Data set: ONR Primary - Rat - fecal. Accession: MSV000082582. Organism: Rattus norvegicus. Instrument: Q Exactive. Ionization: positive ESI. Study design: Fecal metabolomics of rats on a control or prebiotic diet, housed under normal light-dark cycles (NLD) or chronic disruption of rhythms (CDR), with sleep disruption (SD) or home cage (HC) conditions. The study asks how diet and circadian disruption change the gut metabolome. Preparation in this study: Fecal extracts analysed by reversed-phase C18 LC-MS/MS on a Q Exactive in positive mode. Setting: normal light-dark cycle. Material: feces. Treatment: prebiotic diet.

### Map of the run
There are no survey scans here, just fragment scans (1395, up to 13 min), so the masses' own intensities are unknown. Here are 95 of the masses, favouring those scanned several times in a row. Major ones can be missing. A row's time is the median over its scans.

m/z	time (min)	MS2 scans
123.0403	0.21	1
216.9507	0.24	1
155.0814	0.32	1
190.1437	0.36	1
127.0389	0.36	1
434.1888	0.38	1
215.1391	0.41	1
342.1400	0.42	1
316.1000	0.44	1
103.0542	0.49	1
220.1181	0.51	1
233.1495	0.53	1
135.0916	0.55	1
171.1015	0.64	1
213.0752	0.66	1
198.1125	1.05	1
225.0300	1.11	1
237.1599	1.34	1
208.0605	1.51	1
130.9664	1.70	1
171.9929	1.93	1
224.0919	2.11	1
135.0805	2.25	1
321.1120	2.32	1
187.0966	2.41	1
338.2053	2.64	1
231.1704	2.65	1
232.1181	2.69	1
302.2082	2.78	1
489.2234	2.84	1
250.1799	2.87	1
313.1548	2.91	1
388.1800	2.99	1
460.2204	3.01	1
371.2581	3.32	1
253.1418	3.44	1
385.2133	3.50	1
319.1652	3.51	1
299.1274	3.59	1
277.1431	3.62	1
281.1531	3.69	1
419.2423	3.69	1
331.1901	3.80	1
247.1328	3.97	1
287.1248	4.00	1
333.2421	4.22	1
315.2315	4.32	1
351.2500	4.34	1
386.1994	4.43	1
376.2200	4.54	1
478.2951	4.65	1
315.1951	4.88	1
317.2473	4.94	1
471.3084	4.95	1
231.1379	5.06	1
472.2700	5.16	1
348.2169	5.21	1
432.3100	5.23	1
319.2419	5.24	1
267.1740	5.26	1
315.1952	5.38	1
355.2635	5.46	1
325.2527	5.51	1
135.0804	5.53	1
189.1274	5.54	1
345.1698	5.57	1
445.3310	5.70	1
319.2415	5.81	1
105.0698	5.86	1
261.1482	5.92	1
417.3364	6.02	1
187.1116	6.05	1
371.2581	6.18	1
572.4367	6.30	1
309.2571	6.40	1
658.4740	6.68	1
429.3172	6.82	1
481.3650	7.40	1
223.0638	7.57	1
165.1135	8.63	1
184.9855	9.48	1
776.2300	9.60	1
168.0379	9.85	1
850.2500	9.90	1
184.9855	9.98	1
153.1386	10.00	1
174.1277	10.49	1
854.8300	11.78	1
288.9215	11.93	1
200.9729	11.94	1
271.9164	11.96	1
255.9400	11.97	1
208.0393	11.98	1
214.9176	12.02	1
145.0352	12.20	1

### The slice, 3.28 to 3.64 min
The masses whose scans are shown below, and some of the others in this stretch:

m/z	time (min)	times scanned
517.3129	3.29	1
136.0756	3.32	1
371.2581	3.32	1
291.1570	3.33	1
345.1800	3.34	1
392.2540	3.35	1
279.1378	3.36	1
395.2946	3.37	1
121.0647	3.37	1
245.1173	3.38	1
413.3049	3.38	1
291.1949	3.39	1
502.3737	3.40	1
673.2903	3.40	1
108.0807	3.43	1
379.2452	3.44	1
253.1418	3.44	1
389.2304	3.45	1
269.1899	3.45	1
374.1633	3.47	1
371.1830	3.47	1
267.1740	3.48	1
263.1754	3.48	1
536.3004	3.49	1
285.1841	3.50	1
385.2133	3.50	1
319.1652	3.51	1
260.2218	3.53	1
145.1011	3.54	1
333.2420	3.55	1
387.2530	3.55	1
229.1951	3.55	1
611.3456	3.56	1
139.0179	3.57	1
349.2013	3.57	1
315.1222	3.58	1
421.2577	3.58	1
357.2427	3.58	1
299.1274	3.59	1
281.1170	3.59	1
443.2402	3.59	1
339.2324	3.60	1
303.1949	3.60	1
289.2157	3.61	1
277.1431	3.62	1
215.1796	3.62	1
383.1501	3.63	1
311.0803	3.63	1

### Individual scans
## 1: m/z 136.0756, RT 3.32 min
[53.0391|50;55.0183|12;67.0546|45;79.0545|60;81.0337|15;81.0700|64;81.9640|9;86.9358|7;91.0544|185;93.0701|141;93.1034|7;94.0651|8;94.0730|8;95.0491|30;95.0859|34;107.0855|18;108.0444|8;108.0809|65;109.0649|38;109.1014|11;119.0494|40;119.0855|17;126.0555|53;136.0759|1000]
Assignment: Composition C8H10NO+; not identified further.
Annotated peaks: 53.0391 C4H5+ (C4H5NO lost); 55.0183 C3H3O+ (C5H7N lost); 67.0546 C5H7+ (C3H3NO lost); 79.0545 C6H7+ (C2H3NO lost); 81.0337 C5H5O+ (C3H5N lost); 81.0700 C6H9+ (C2HNO lost); 91.0544 C7H7+ (CH3NO lost); 93.0701 C7H9+ (HNCO lost); 94.0651 C6H8N+ (C2H2O lost); 95.0491 C6H7O+ (C2H3N lost); 108.0444 C6H6NO+ (C2H4 lost); 108.0809 C7H10N+ (CO lost); 109.0649 C7H9O+ (HCN lost); 119.0494 C8H7O+ (NH3 lost); 136.0759 C8H10NO+ precursor

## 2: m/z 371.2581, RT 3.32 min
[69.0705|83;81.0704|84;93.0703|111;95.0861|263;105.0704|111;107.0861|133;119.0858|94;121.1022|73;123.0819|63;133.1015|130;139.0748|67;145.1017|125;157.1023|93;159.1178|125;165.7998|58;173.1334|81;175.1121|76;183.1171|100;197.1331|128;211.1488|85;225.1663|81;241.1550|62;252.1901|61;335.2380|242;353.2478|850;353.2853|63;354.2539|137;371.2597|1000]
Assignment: Ion C24H35O3+, likely [M+H-2H2O]+ of C24H38O5; structure open. Likely class: Steroids and steroid derivatives.
Chance of each structure for C24H38O5 [M+H-2H2O]+: CC(CCC(=O)O)C1CCC2C3C(=CC(O)C12C)C1(C)CCC(O)CC1CC3O: 12%; CC(CCC(=O)O)C1CCC2C3C(=O)C(O)C4CC(O)CCC4(C)C3CCC12C: 10%; CC(CCC(=O)O)C1CCC2C3C(O)C=C4CC(O)CCC4(C)C3C(O)CC12C: 3%; not listed: 75%
Annotated peaks: 69.0705 C5H9+; 81.0704 C6H9+; 93.0703 C7H9+; 95.0861 C7H11+; 105.0704 C8H9+; 107.0861 C8H11+; 119.0858 C9H11+; 121.1022 C9H13+; 133.1015 C10H13+; 139.0748 C8H11O2+; 145.1017 C11H13+; 157.1023 C12H13+; 159.1178 C12H15+; 173.1334 C13H17+ (C11H18O3 lost); 175.1121 C12H15O+ (C12H20O2 lost); 183.1171 C14H15+ (C10H20O3 lost); 197.1331 C15H17+ (C9H18O3 lost); 211.1488 C16H19+ (C8H16O3 lost); 335.2380 C24H31O+ (2 H2O lost); 353.2478 C24H33O2+ (H2O lost); 371.2597 C24H35O3+ precursor

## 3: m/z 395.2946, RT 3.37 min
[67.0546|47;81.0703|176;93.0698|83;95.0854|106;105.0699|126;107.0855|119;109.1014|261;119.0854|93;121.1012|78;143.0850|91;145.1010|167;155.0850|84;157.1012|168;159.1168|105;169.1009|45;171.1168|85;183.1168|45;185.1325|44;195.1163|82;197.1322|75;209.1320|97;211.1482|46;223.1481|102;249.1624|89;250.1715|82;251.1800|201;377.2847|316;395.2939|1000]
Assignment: Composition C27H39O2+; not identified further. Likely class: Steroids and steroid derivatives.
Annotated peaks: 67.0546 C5H7+; 81.0703 C6H9+; 93.0698 C7H9+; 95.0854 C7H11+; 105.0699 C8H9+; 107.0855 C8H11+; 109.1014 C8H13+; 119.0854 C9H11+; 121.1012 C9H13+; 143.0850 C11H11+; 145.1010 C11H13+; 155.0850 C12H11+; 157.1012 C12H13+; 159.1168 C12H15+; 169.1009 C13H13+; 171.1168 C13H15+; 183.1168 C14H15+; 185.1325 C14H17+; 195.1163 C15H15+; 197.1322 C15H17+ (C12H22O2 lost); 209.1320 C16H17+ (C11H22O2 lost); 211.1482 C16H19+ (C11H20O2 lost); 223.1481 C17H19+ (C10H20O2 lost); 250.1715 C19H22+•; 251.1800 C19H23+ (C8H16O2 lost); 377.2847 C27H37O+ (H2O lost); 395.2939 C27H39O2+ precursor

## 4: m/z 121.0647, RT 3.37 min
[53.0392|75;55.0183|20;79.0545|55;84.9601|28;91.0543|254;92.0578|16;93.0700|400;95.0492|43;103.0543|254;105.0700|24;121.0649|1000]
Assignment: Composition C8H9O+; not identified further. Likely class: Benzene and substituted derivatives.
Annotated peaks: 53.0392 C4H5+ (C4H4O lost); 55.0183 C3H3O+ (C5H6 lost); 79.0545 C6H7+ (C2H2O lost); 91.0543 C7H7+ (CH2O lost); 93.0700 C7H9+ (CO lost); 95.0492 C6H7O+ (C2H2 lost); 103.0543 C8H7+ (H2O lost); 121.0649 C8H9O+ precursor

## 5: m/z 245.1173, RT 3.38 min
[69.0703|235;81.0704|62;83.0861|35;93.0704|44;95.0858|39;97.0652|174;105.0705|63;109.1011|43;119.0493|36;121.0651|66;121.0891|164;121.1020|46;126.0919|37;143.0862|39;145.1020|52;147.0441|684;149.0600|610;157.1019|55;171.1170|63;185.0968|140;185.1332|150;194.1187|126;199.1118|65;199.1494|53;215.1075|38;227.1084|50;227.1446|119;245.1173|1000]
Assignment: Composition C15H17O3+; not identified further.
Annotated peaks: 69.0703 C5H9+ (C10H8O3 lost); 81.0704 C6H9+ (C9H8O3 lost); 83.0861 C6H11+ (C9H6O3 lost); 93.0704 C7H9+ (C8H8O3 lost); 95.0858 C7H11+ (C8H6O3 lost); 97.0652 C6H9O+ (C9H8O2 lost); 105.0705 C8H9+ (C7H8O3 lost); 109.1011 C8H13+ (C7H4O3 lost); 119.0493 C8H7O+ (C7H10O2 lost); 121.0651 C8H9O+ (C7H8O2 lost); 121.1020 C9H13+ (C6H4O3 lost); 143.0862 C11H11+ (C4H6O3 lost); 145.1020 C11H13+ (C4H4O3 lost); 147.0441 C9H7O2+ (C6H10O lost); 149.0600 C9H9O2+ (C6H8O lost); 157.1019 C12H13+ (C3H4O3 lost); 171.1170 C13H15+ (C2H2O3 lost); 185.0968 C13H13O+ (C2H4O2 lost); 199.1118 C14H15O+ (CH2O2 lost); 215.1075 C14H15O2+ (CH2O lost); 245.1173 C15H17O3+ precursor

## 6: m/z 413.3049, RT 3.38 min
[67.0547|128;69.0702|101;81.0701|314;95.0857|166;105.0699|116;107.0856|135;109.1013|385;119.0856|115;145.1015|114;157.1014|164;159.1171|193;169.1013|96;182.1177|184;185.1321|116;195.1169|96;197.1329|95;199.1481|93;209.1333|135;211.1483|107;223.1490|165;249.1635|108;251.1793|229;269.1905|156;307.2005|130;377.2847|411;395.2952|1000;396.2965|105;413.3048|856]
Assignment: Composition C27H41O3+; not identified further. Likely class: Steroids and steroid derivatives.
Annotated peaks: 67.0547 C5H7+; 69.0702 C5H9+; 81.0701 C6H9+; 95.0857 C7H11+; 105.0699 C8H9+; 107.0856 C8H11+; 109.1013 C8H13+; 119.0856 C9H11+; 145.1015 C11H13+; 157.1014 C12H13+; 159.1171 C12H15+; 169.1013 C13H13+; 185.1321 C14H17+; 195.1169 C15H15+; 197.1329 C15H17+; 199.1481 C15H19+; 209.1333 C16H17+; 211.1483 C16H19+; 223.1490 C17H19+ (C10H22O3 lost); 251.1793 C19H23+ (C8H18O3 lost); 269.1905 C19H25O+ (C8H16O2 lost); 377.2847 C27H37O+ (2 H2O lost); 395.2952 C27H39O2+ (H2O lost); 413.3048 C27H41O3+ precursor

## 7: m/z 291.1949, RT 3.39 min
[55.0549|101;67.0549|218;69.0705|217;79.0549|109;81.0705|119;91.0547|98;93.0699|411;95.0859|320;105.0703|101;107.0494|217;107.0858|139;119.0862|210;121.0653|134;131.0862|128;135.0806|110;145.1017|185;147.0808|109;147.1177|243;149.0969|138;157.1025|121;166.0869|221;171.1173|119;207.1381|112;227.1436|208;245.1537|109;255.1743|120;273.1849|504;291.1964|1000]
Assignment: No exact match. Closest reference: FA 18:2;O3 ([M+H-2H2O]+ 293.2111), shifted by -2.0157 (-H2). 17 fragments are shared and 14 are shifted. Ion formula C18H27O3+. The scaffold is a hypothesis.
Annotated peaks: 55.0549 C4H7+; 67.0549 C5H7+; 69.0705 C5H9+; 79.0549 C6H7+; 81.0705 C6H9+; 91.0547 C7H7+; 93.0699 C7H9+ (C11H18O3 lost); 95.0859 C7H11+ (C11H16O3 lost); 105.0703 C8H9+ (C10H18O3 lost); 107.0494 C7H7O+ (C11H20O2 lost); 107.0858 C8H11+ (C10H16O3 lost); 119.0862 C9H11+ (C9H16O3 lost); 121.0653 C8H9O+ (C10H18O2 lost); 131.0862 C10H11+ (C8H16O3 lost); 135.0806 C9H11O+ (C9H16O2 lost); 145.1017 C11H13+ (C7H14O3 lost); 147.0808 C10H11O+ (C8H16O2 lost); 147.1177 C11H15+ (C7H12O3 lost); 149.0969 C10H13O+ (C8H14O2 lost); 171.1173 C13H15+ (C5H12O3 lost); 255.1743 C18H23O+ (2 H2O lost); 273.1849 C18H25O2+ (H2O lost); 291.1964 C18H27O3+ precursor

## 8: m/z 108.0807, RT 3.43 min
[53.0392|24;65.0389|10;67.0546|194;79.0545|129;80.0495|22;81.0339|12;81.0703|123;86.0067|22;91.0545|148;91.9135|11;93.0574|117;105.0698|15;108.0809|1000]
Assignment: Composition C7H10N+; not identified further.
Annotated peaks: 53.0392 C4H5+ (C3H5N lost); 65.0389 C5H5+ (C2H5N lost); 67.0546 C5H7+ (C2H3N lost); 79.0545 C6H7+ (CH3N lost); 80.0495 C5H6N+ (C2H4 lost); 81.0703 C6H9+ (HCN lost); 91.0545 C7H7+ (NH3 lost); 93.0574 C6H7N+•; 108.0809 C7H10N+ precursor

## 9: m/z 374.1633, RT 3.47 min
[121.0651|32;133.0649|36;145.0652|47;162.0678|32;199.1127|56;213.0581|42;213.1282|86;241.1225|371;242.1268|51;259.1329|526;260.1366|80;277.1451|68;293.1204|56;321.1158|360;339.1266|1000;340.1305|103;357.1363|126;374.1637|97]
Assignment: Ion C17H28NO6S+, likely [M+NH4]+ of C17H24O6S; structure open.
Annotated peaks: 145.0652 C10H9O+; 199.1127 C14H15O+; 213.0581 C10H13O3S+ (C7H15NO3 lost); 213.1282 C15H17O+; 241.1225 C16H17O2+; 259.1329 C16H19O3+; 293.1204 C16H21O3S+; 321.1158 C17H21O4S+ (2 H2O + NH3 lost); 339.1266 C17H23O5S+ (H2O + NH3 lost); 357.1363 C17H25O6S+ (NH3 lost); 374.1637 C17H28NO6S+ precursor

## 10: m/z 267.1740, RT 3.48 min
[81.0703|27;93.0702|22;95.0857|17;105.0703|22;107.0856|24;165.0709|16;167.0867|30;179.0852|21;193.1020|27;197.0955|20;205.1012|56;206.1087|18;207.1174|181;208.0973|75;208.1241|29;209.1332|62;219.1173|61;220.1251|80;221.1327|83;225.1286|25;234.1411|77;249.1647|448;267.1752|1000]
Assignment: Composition C19H23O+; not identified further.
Annotated peaks: 81.0703 C6H9+ (C13H14O lost); 93.0702 C7H9+ (C12H14O lost); 105.0703 C8H9+ (C11H14O lost); 107.0856 C8H11+ (C11H12O lost); 167.0867 C13H11+ (C6H12O lost); 179.0852 C14H11+ (C5H12O lost); 193.1020 C15H13+ (C4H10O lost); 197.0955 C14H13O+ (C5H10 lost); 205.1012 C16H13+; 207.1174 C16H15+ (C3H8O lost); 209.1332 C16H17+ (C3H6O lost); 219.1173 C17H15+; 220.1251 C17H16+•; 221.1327 C17H17+ (C2H6O lost); 225.1286 C16H17O+ (C3H6 lost); 234.1411 C18H18+•; 249.1647 C19H21+ (H2O lost); 267.1752 C19H23O+ precursor

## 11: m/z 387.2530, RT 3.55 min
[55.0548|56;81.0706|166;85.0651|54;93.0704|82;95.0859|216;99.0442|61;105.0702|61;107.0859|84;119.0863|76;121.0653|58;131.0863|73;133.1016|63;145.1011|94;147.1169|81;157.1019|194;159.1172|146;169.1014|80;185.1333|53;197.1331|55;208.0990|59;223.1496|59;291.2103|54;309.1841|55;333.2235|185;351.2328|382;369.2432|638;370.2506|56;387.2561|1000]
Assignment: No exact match. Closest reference: Carda-5,20(22)-dienolide, 3,14-dihydroxy-, (3beta,9xi)-, CC12CCC(O)CC1=CCC1C2CCC2(C)C(C3=CC(=O)OC3)CCC12O ([M+H]+ 373.2373), shifted by +14.0157 (+CH2). 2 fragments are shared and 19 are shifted. Ion C24H35O4+, neutral C24H34O4. Probably one more CH2 (methylated form or homolog); the site is not known. The formula is firmer than the structure.
Annotated peaks: 55.0548 C4H7+; 81.0706 C6H9+; 93.0704 C7H9+; 95.0859 C7H11+; 105.0702 C8H9+; 107.0859 C8H11+; 119.0863 C9H11+; 131.0863 C10H11+; 133.1016 C10H13+; 145.1011 C11H13+; 147.1169 C11H15+; 157.1019 C12H13+; 159.1172 C12H15+; 169.1014 C13H13+; 291.2103 C22H27+; 309.1841 C21H25O2+; 351.2328 C24H31O2+ (2 H2O lost); 369.2432 C24H33O3+ (H2O lost); 387.2561 C24H35O4+ precursor

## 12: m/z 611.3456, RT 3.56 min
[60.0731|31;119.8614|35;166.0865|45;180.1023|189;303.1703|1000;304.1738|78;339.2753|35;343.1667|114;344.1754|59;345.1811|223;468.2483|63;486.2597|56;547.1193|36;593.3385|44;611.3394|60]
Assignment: Ion C33H47N4O7+, likely [M+H]+ of C33H46N4O7; structure open. Likely class: Tetrapyrroles and derivatives.
Annotated peaks: 166.0865 C9H12NO2+; 180.1023 C10H14NO2+; 303.1703 C17H23N2O3+; 343.1667 C19H23N2O4+; 344.1754 C22H22N3O+; 345.1811 C19H25N2O4+; 468.2483 C26H34N3O5+ (C7H13NO2 lost); 486.2597 C26H36N3O6+ (C7H11NO lost); 611.3394 C33H47N4O7+ precursor

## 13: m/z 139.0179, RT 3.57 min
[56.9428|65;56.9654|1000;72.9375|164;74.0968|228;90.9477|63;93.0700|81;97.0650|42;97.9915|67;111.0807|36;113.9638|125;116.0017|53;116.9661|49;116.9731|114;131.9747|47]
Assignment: Reads as inorganic or metal-containing ion.

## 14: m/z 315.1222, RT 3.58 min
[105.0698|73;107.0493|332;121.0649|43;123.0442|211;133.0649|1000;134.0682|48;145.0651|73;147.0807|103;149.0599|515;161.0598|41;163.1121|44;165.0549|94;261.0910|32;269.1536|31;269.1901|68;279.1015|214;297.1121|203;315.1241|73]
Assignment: Ion C18H19O5+, likely [M+H]+ of C18H18O5; structure open. Likely class: Furanoid lignans.
Chance of each structure for C18H18O5 [M+H]+: 5-Hydroxyenterolactone, O=C1OCC(Cc2cccc(O)c2)C1Cc1cc(O)cc(O)c1: 26%; 4'-Hydroxyenterolactone, O=C1OCC(Cc2ccc(O)c(O)c2)C1Cc1cccc(O)c1: 10%; 4-Hydroxyenterolactone, O=C1OCC(Cc2cccc(O)c2)C1Cc1ccc(O)c(O)c1: 8%; 6'-Hydroxyenterolactone, O=C1OCC(Cc2cc(O)ccc2O)C1Cc1cccc(O)c1: 4%; 6-Hydroxyenterolactone, O=C1OCC(Cc2cccc(O)c2)C1Cc1cc(O)ccc1O: 4%; not listed: 48%
Annotated peaks: 105.0698 C8H9+; 107.0493 C7H7O+; 121.0649 C8H9O+ (C10H10O4 lost); 123.0442 C7H7O2+ (C11H12O3 lost); 133.0649 C9H9O+ (C9H10O4 lost); 145.0651 C10H9O+ (C8H10O4 lost); 147.0807 C10H11O+ (C8H8O4 lost); 149.0599 C9H9O2+ (C9H10O3 lost); 161.0598 C10H9O2+ (C8H10O3 lost); 163.1121 C11H15O+ (C7H4O4 lost); 165.0549 C9H9O3+ (C9H10O2 lost); 279.1015 C18H15O3+ (2 H2O lost); 297.1121 C18H17O4+ (H2O lost); 315.1241 C18H19O5+ precursor

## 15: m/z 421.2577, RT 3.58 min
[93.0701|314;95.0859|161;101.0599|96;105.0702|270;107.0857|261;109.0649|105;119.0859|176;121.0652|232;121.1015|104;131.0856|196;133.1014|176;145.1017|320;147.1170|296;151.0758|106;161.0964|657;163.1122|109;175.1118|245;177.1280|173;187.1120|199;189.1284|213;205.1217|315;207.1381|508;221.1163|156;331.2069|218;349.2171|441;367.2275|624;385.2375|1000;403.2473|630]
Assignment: Tentative composition C24H37O6+.
Annotated peaks: 93.0701 C7H9+; 95.0859 C7H11+; 101.0599 C5H9O2+; 105.0702 C8H9+; 107.0857 C8H11+; 109.0649 C7H9O+; 119.0859 C9H11+; 121.0652 C8H9O+; 121.1015 C9H13+; 131.0856 C10H11+; 133.1014 C10H13+; 145.1017 C11H13+; 147.1170 C11H15+; 151.0758 C9H11O2+; 161.0964 C11H13O+; 163.1122 C11H15O+; 175.1118 C12H15O+; 177.1280 C12H17O+; 187.1120 C13H15O+; 189.1284 C13H17O+; 205.1217 C13H17O2+; 207.1381 C13H19O2+; 331.2069 C24H27O+; 349.2171 C24H29O2+; 367.2275 C24H31O3+ (3 H2O lost); 385.2375 C24H33O4+ (2 H2O lost); 403.2473 C24H35O5+ (H2O lost)

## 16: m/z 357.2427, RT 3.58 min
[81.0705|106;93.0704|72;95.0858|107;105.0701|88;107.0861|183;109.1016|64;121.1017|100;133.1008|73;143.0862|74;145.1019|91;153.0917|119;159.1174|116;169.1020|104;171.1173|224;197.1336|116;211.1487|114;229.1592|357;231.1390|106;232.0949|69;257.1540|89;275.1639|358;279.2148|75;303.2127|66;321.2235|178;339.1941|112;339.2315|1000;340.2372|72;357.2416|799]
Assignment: Composition C23H33O3+; not identified further. Likely class: Steroids and steroid derivatives.
Annotated peaks: 81.0705 C6H9+; 93.0704 C7H9+; 95.0858 C7H11+; 105.0701 C8H9+; 107.0861 C8H11+; 109.1016 C8H13+; 121.1017 C9H13+; 133.1008 C10H13+; 143.0862 C11H11+; 145.1019 C11H13+; 153.0917 C9H13O2+; 159.1174 C12H15+ (C11H18O3 lost); 169.1020 C13H13+ (C10H20O3 lost); 171.1173 C13H15+ (C10H18O3 lost); 197.1336 C15H17+ (C8H16O3 lost); 211.1487 C16H19+ (C7H14O3 lost); 229.1592 C16H21O+ (C7H12O2 lost); 231.1390 C15H19O2+ (C8H14O lost); 257.1540 C17H21O2+ (C6H12O lost); 275.1639 C17H23O3+ (C6H10 lost); 339.2315 C23H31O2+ (H2O lost); 357.2416 C23H33O3+ precursor

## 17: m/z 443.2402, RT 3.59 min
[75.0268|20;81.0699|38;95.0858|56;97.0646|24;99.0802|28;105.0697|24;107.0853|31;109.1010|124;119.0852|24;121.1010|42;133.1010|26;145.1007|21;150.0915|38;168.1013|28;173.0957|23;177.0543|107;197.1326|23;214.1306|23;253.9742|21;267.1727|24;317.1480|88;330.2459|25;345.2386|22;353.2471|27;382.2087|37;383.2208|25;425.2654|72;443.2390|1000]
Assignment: Tentative composition C24H36NaO6+.
Annotated peaks: 81.0699 C6H9+; 95.0858 C7H11+; 97.0646 C6H9O+; 99.0802 C6H11O+; 105.0697 C8H9+; 107.0853 C8H11+; 109.1010 C8H13+; 119.0852 C9H11+; 121.1010 C9H13+; 133.1010 C10H13+; 145.1007 C11H13+; 173.0957 C12H13O+; 177.0543 C10H9O3+; 197.1326 C15H17+; 267.1727 C17H24NaO+ (C7H12O5 lost); 383.2208 C22H32NaO4+ (C2H4O2 lost); 443.2390 C24H36NaO6+ precursor

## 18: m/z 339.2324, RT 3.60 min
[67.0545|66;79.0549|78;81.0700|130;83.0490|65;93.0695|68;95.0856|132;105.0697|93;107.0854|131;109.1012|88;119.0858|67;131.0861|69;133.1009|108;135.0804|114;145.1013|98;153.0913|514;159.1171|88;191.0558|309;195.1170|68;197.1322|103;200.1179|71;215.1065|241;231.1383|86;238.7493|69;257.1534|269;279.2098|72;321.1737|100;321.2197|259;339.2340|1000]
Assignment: Tentative composition C23H31O2+.
Annotated peaks: 67.0545 C5H7+; 79.0549 C6H7+; 81.0700 C6H9+; 83.0490 C5H7O+; 93.0695 C7H9+; 95.0856 C7H11+; 105.0697 C8H9+; 107.0854 C8H11+; 109.1012 C8H13+; 119.0858 C9H11+; 131.0861 C10H11+; 133.1009 C10H13+; 135.0804 C9H11O+; 145.1013 C11H13+ (C12H18O2 lost); 153.0913 C9H13O2+ (C14H18 lost); 159.1171 C12H15+ (C11H16O2 lost); 195.1170 C15H15+ (C8H16O2 lost); 197.1322 C15H17+ (C8H14O2 lost); 215.1065 C14H15O2+ (C9H16 lost); 231.1383 C15H19O2+ (C8H12 lost); 257.1534 C17H21O2+ (C6H10 lost); 339.2340 C23H31O2+ precursor

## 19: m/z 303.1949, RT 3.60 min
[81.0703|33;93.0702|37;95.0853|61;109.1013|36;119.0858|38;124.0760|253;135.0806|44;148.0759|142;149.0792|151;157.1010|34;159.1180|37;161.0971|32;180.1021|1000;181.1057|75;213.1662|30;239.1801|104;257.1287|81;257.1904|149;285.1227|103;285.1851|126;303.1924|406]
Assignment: Composition C19H27O3+; not identified further. This ion alone may not settle the call. Much of the strong signal is not assigned to this ion.

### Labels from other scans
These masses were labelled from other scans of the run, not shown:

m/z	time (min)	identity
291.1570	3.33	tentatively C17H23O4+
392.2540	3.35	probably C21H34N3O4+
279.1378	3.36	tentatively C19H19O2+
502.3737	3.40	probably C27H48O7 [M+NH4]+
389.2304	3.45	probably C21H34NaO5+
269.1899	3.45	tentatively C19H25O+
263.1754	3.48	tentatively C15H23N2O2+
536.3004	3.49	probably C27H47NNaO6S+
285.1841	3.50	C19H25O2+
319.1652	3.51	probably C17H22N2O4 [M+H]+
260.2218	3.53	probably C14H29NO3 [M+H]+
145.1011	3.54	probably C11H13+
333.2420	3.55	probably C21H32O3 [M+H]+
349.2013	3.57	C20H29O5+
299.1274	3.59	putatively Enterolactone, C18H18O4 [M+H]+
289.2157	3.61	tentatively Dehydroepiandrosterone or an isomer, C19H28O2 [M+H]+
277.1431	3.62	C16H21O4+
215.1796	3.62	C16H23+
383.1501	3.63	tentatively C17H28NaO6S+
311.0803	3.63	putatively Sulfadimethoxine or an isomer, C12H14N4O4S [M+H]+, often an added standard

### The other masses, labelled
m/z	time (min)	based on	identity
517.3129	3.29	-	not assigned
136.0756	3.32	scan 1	C8H10NO+
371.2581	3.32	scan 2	probably C24H38O5 [M+H-2H2O]+
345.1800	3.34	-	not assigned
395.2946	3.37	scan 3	C27H39O2+
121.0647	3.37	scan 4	C8H9O+
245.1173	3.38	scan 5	C15H17O3+
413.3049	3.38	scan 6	C27H41O3+
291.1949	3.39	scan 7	C18H27O3+
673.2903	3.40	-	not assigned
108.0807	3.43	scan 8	C7H10N+
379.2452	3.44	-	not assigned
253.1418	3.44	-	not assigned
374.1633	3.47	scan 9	probably C17H24O6S [M+NH4]+
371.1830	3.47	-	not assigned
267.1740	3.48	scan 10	C19H23O+
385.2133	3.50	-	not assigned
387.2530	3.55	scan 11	probably C24H34O4 [M+H]+
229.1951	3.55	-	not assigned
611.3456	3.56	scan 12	probably C33H46N4O7 [M+H]+
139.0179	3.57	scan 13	probably an inorganic or metal-containing ion
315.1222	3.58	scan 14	probably C18H18O5 [M+H]+
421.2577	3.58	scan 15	tentatively C24H37O6+
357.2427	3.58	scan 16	C23H33O3+
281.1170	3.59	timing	probably [M+H-H2O]+ of the molecule that gives 299.1274 (putatively Enterolactone)
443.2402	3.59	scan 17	tentatively C24H36NaO6+
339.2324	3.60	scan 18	tentatively C23H31O2+
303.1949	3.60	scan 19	probably C19H27O3+ (the spectrum may be mixed)

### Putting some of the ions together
- At 3.59 min, 2 masses probably come from one molecule, putatively Enterolactone (C18H18O4): 299.1274 [M+H]+ and 281.1170 [M+H-H2O]+.